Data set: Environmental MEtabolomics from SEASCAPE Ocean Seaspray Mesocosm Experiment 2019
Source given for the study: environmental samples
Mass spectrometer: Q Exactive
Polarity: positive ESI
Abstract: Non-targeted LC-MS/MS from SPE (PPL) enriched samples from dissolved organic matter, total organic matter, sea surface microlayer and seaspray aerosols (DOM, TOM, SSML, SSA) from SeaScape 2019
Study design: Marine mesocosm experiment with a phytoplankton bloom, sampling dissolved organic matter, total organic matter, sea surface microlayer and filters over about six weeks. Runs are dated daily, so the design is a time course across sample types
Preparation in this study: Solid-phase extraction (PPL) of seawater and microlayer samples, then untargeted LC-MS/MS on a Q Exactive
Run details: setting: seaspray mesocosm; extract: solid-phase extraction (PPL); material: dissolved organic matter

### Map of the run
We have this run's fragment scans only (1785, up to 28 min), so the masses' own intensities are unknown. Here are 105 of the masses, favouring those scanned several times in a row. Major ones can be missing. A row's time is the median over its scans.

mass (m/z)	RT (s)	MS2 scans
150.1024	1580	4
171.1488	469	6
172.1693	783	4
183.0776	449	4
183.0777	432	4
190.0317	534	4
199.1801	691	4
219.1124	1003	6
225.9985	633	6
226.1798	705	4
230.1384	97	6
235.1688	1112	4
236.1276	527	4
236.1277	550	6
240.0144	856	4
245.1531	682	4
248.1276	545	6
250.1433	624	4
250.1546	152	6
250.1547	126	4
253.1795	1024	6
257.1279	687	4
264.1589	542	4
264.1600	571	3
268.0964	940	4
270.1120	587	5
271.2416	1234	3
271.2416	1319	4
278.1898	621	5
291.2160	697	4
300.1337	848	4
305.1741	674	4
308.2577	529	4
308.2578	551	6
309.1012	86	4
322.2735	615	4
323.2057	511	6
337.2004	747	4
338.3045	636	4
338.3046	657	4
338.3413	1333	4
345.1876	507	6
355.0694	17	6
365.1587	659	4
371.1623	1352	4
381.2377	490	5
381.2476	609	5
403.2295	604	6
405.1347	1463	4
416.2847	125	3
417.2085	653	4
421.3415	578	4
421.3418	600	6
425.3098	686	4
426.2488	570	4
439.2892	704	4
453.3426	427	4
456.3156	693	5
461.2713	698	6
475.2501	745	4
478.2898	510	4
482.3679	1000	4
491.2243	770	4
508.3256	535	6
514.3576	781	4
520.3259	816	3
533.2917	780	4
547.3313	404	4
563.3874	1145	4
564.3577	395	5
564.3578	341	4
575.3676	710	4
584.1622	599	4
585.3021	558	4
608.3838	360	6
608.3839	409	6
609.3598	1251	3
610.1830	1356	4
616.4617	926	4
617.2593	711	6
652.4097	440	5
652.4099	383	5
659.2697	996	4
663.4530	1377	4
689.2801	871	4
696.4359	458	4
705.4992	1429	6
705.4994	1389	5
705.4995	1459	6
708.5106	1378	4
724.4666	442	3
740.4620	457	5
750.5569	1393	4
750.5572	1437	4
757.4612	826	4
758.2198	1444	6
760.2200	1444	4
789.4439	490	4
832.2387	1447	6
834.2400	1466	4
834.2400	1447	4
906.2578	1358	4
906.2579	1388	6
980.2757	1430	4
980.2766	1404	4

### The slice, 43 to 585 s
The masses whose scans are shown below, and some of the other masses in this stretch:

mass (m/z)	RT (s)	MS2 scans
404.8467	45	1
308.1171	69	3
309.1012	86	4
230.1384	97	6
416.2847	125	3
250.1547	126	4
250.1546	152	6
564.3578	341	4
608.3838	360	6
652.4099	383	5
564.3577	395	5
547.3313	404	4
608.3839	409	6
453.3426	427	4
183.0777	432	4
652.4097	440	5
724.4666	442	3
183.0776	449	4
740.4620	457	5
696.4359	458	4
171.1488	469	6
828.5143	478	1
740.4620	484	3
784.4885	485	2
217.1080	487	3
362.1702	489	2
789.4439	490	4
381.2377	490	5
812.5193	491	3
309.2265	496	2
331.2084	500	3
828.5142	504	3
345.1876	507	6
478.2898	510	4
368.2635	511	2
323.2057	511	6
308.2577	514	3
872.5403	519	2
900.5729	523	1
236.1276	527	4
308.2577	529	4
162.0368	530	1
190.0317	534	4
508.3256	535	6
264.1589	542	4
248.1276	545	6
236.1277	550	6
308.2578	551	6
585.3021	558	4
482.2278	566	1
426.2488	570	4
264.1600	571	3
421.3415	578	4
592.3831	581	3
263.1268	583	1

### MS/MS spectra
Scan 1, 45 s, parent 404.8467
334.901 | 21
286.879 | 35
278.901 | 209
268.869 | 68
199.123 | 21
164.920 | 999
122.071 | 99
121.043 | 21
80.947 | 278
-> Reads as inorganic or metal-containing ion.

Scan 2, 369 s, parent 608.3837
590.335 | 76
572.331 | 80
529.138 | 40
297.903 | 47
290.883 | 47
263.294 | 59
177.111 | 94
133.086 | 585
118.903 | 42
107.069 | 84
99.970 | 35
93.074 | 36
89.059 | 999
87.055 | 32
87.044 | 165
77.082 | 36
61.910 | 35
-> [M+NH4]+ of C26H54O14, probably HO-PEG13-OH, OCCOCCOCCOCCOCCOCCOCCOCCOCCOCCOCCOCCOCCO. A better scan would help confirm this.
Ranked candidates for C26H54O14 [M+NH4]+:
- HO-PEG13-OH, OCCOCCOCCOCCOCCOCCOCCOCCOCCOCCOCCOCCOCCO, p=83%
- something else, p=17%

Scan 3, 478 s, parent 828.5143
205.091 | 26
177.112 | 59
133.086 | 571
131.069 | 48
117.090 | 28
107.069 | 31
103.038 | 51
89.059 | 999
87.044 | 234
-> Tentatively OCCOCCOCCOCCOCCOCCOCCOCCOCCOCCOCCOCCOCCOCCOCCOCCOCCOCCO (C36H74O19, [M+NH4]+). Class: Organooxygen compounds.
Ranked candidates for C36H74O19 [M+NH4]+:
- OCCOCCOCCOCCOCCOCCOCCOCCOCCOCCOCCOCCOCCOCCOCCOCCOCCOCCO, p=70%
- something else, p=30%

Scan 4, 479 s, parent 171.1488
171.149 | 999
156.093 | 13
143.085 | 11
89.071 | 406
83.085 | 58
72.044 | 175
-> Fragment formulas: 89.071 C3H9N2O+, 83.085 C6H11+, 72.044 C3H6NO+. Ion C9H19N2O+, likely [M+H]+ of C9H18N2O; structure open.
Ranked candidates for C9H18N2O [M+H]+:
- 3-Cyclohexyl-1,1-dimethylurea, CN(C)C(=O)NC1CCCCC1, p=28%
- something else, p=72%

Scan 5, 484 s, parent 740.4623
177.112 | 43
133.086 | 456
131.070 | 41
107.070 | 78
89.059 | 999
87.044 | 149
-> Fragments: 177.112 C8H17O4+, 133.086 C6H13O3+, 131.070 C6H11O3+, 107.070 C4H11O3+, 89.059 C4H9O2+, 87.044 C4H7O2+. [M+NH4]+ of C32H66O17, probably HO-PEG16-OH, OCCOCCOCCOCCOCCOCCOCCOCCOCCOCCOCCOCCOCCOCCOCCOCCO. Class: Organooxygen compounds.
Ranked candidates for C32H66O17 [M+NH4]+:
- HO-PEG16-OH, OCCOCCOCCOCCOCCOCCOCCOCCOCCOCCOCCOCCOCCOCCOCCOCCO, p=84%
- something else, p=16%

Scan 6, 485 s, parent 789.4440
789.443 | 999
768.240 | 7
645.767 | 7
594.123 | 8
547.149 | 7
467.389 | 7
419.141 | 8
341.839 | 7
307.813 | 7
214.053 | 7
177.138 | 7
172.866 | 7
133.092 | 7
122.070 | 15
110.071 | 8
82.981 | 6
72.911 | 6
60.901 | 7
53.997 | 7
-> The ion is C34H70NaO18+. This ion alone may not settle the call.

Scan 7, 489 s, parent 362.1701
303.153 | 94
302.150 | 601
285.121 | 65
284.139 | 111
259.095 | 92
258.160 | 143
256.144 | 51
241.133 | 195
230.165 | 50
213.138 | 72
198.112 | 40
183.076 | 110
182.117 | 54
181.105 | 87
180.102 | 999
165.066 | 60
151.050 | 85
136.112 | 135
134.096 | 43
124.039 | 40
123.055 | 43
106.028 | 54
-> Precursor loses C2H4O2 to 302.150. Peaks explained: 302.150 C16H20N3O3+, 180.102 C10H14NO2+. Ion formula probably C18H24N3O5+.

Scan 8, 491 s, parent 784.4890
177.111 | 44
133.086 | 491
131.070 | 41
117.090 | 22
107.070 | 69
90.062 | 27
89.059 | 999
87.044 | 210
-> Fragment formulas: 177.111 C8H17O4+, 133.086 C6H13O3+, 131.070 C6H11O3+, 107.070 C4H11O3+, 89.059 C4H9O2+, 87.044 C4H7O2+. [M+NH4]+ of C34H70O18, probably HO-PEG17-OH, OCCOCCOCCOCCOCCOCCOCCOCCOCCOCCOCCOCCOCCOCCOCCOCCOCCO. Class: Organooxygen compounds.
Ranked candidates for C34H70O18 [M+NH4]+:
- HO-PEG17-OH, OCCOCCOCCOCCOCCOCCOCCOCCOCCOCCOCCOCCOCCOCCOCCOCCOCCO, p=87%
- something else, p=13%

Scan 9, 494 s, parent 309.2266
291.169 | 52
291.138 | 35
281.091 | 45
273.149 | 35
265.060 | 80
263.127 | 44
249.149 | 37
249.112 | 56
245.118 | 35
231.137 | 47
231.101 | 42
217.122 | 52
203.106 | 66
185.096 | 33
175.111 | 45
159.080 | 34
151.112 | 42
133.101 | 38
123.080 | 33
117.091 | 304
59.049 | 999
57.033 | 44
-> Ion C15H33O6+, likely [M+H]+ of C15H32O6; structure open. A better scan would help confirm this.

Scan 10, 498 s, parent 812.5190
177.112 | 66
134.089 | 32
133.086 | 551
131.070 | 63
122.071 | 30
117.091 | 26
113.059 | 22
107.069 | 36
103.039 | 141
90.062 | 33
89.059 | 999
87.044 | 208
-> Ion C36H78NO18+, likely [M+NH4]+ of C36H74O18; structure open. Class: Organooxygen compounds. A better scan would help confirm this.
Ranked candidates for C36H74O18 [M+NH4]+:
- CCC(COCCOCCOCCOCCOCCO)(COCCOCCOCCOCCOCCO)COCCOCCOCCOCCOCCO, p=29%
- CCC(COCCOCCOCCOCCO)(COCCOCCOCCOCCO)COCCOCCOCCOCCOCCOCCOCCO (in silico), p=4%
- CCC(CO)(COCCOCCOCCOCCOCCOCCOCCO)COCCOCCOCCOCCOCCOCCOCCOCCO (in silico), p=3%
- something else, p=64%

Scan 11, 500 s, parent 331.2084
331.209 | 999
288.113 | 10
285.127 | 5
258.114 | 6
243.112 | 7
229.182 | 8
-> Elutes with scan 9, and the two masses fit one molecule, C15H32O6, as [M+H]+ there and [M+Na]+ here. So this ion is probably C15H32NaO6+.

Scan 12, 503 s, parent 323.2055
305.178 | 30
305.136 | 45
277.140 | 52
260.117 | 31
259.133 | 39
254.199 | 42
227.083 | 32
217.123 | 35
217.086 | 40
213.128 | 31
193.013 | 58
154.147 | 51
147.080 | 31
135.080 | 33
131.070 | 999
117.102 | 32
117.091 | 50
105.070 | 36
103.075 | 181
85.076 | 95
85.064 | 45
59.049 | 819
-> Ion C15H31O7+, likely [M+H]+ of C15H30O7; structure open.
Ranked candidates for C15H30O7 [M+H]+:
- CC(O)COC(C)COC(C)COC(C)COC(C)C(=O)O (in silico), p=14%
- something else, p=86%

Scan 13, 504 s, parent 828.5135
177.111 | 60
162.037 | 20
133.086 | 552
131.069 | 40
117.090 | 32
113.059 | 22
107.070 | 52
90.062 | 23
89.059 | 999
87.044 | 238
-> Fragments: 133.086 C6H13O3+, 89.059 C4H9O2+, 87.044 C4H7O2+. [M+NH4]+ of C36H74O19, probably OCCOCCOCCOCCOCCOCCOCCOCCOCCOCCOCCOCCOCCOCCOCCOCCOCCOCCO.
Ranked candidates for C36H74O19 [M+NH4]+:
- OCCOCCOCCOCCOCCOCCOCCOCCOCCOCCOCCOCCOCCOCCOCCOCCOCCOCCO, p=70%
- something else, p=30%

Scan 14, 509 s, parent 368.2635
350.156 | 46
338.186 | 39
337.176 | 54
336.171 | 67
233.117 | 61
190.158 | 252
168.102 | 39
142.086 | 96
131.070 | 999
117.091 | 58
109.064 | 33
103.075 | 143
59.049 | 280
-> Ion formula probably C17H38NO7+.

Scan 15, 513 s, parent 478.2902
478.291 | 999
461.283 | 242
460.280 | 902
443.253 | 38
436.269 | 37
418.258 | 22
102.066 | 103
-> Precursor loses H2O to 460.280. Peaks explained: 460.280 C25H38N3O5+, 443.253 C25H35N2O5+, 436.269 C24H38NO6+, 102.066 C3H8N3O+. Ion C25H40N3O6+, likely [M+H]+ of C25H39N3O6; structure open.

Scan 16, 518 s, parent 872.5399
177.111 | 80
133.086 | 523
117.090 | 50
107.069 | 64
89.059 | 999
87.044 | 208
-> Assigned ions: 177.111 C8H17O4+, 133.086 C6H13O3+, 117.090 C6H13O2+, 107.069 C4H11O3+, 89.059 C4H9O2+, 87.044 C4H7O2+. [M+NH4]+ of C38H78O20, probably OCCOCCOCCOCCOCCOCCOCCOCCOCCOCCOCCOCCOCCOCCOCCOCCOCCOCCOCCO. Class: Organooxygen compounds.
Ranked candidates for C38H78O20 [M+NH4]+:
- OCCOCCOCCOCCOCCOCCOCCOCCOCCOCCOCCOCCOCCOCCOCCOCCOCCOCCOCCO, p=73%
- something else, p=27%

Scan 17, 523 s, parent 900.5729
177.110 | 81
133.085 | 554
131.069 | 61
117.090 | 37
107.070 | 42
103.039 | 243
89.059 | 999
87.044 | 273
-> Fragment formulas: 133.085 C6H13O3+, 131.069 C6H11O3+, 107.070 C4H11O3+, 103.039 C4H7O3+, 89.059 C4H9O2+, 87.044 C4H7O2+. Ion formula probably C40H86NO20+.

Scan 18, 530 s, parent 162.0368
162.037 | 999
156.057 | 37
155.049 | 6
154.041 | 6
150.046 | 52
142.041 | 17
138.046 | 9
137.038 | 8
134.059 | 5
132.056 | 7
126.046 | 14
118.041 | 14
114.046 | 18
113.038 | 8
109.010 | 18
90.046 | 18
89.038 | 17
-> The ion is C9H8NS+. Possibly formed in the source.

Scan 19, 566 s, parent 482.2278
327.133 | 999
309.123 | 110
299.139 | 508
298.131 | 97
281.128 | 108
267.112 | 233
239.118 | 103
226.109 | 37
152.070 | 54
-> Peaks explained: 327.133 C18H19N2O4+, 299.139 C17H19N2O3+. Ion formula probably C26H32N3O6+.

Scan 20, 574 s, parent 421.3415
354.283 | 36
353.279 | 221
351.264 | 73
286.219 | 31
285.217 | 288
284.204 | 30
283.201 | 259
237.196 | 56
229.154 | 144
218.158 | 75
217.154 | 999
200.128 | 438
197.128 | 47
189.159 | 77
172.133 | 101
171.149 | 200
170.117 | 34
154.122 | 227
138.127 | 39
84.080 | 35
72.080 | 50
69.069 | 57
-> Precursor loses C5H8 to 353.279. Fragment formulas: 217.154 C10H21N2O3+, 200.128 C10H18NO3+. Ion formula probably C25H45N2O3+.

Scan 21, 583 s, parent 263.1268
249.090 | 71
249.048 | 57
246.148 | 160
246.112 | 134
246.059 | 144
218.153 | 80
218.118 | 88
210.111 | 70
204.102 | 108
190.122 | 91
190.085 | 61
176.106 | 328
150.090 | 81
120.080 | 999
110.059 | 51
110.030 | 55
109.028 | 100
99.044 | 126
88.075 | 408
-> Small ions: 120.080 C8H10N+, 110.059 C6H8NO+, 109.028 C6H5O2+, 99.044 C5H7O2+, 88.075 C4H10NO+. No formula scored well. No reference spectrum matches.

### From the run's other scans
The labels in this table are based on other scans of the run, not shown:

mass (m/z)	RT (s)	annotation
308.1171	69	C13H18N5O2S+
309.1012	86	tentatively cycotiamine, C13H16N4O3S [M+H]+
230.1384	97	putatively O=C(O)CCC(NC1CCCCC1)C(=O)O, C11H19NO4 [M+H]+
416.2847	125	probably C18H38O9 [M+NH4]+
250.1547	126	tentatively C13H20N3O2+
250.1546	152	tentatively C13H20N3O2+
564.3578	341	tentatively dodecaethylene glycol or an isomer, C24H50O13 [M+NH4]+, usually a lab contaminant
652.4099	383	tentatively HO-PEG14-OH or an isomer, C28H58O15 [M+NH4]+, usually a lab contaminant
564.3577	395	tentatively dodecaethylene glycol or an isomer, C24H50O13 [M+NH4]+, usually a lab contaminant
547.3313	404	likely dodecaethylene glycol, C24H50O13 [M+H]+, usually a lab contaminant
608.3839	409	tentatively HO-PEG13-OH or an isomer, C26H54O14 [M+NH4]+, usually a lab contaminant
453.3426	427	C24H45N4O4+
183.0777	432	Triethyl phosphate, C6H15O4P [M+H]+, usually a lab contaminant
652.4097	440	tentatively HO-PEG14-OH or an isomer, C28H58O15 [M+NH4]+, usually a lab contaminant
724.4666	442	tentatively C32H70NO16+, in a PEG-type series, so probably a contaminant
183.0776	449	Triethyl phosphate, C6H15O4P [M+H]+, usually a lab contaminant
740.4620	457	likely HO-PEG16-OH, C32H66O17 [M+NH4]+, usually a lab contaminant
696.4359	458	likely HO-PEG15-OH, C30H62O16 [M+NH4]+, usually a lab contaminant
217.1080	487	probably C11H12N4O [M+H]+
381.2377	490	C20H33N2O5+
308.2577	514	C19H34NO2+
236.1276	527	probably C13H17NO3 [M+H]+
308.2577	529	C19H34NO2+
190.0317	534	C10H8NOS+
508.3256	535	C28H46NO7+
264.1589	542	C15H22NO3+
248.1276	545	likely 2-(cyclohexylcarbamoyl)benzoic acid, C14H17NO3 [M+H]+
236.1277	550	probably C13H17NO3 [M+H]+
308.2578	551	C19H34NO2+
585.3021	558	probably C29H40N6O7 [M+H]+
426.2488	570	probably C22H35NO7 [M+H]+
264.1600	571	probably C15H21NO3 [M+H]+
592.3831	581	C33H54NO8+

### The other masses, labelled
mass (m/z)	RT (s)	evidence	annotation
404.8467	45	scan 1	probably an inorganic or metal-containing ion
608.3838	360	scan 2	likely HO-PEG13-OH, C26H54O14 [M+NH4]+, usually a lab contaminant
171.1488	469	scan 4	probably C9H18N2O [M+H]+
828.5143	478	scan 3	tentatively OCCOCCOCCOCCOCCOCCOCCOCCOCCOCCOCCOCCOCCOCCOCCOCCOCCOCCO, C36H74O19 [M+NH4]+, usually a lab contaminant
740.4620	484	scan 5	likely HO-PEG16-OH, C32H66O17 [M+NH4]+, usually a lab contaminant
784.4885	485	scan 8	likely HO-PEG17-OH, C34H70O18 [M+NH4]+, usually a lab contaminant
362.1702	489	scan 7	tentatively C18H24N3O5+
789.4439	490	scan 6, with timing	probably [M+Na]+ of the molecule that gives 784.4885 (likely HO-PEG17-OH), usually a lab contaminant
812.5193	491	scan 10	probably C36H74O18 [M+NH4]+, in a PEG-type series, so probably a contaminant
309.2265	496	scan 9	probably C15H32O6 [M+H]+
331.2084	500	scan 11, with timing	probably [M+Na]+ of the molecule that gives 309.2265 (C15H32O6)
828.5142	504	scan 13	likely OCCOCCOCCOCCOCCOCCOCCOCCOCCOCCOCCOCCOCCOCCOCCOCCOCCOCCO, C36H74O19 [M+NH4]+, usually a lab contaminant
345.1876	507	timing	probably [M+Na]+ of the molecule that gives 323.2057 (C15H30O7)
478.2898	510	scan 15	probably C25H39N3O6 [M+H]+
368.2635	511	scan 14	tentatively C17H38NO7+
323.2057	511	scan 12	probably C15H30O7 [M+H]+
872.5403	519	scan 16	likely OCCOCCOCCOCCOCCOCCOCCOCCOCCOCCOCCOCCOCCOCCOCCOCCOCCOCCOCCO, C38H78O20 [M+NH4]+, usually a lab contaminant
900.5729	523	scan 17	tentatively C40H86NO20+
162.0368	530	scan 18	probably C9H8NS+
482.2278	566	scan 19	tentatively C26H32N3O6+
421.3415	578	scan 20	tentatively C25H45N2O3+
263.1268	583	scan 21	unknown

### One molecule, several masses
- At 485 s, 2 masses probably come from one molecule, likely HO-PEG17-OH (C34H70O18), usually a lab contaminant: 784.4885 [M+NH4]+ and 789.4439 [M+Na]+.
- At 496 s, 2 masses probably come from one molecule, C15H32O6: 309.2265 [M+H]+ and 331.2084 [M+Na]+.
- At 511 s, 2 masses probably come from one molecule, C15H30O7: 323.2057 [M+H]+ and 345.1876 [M+Na]+.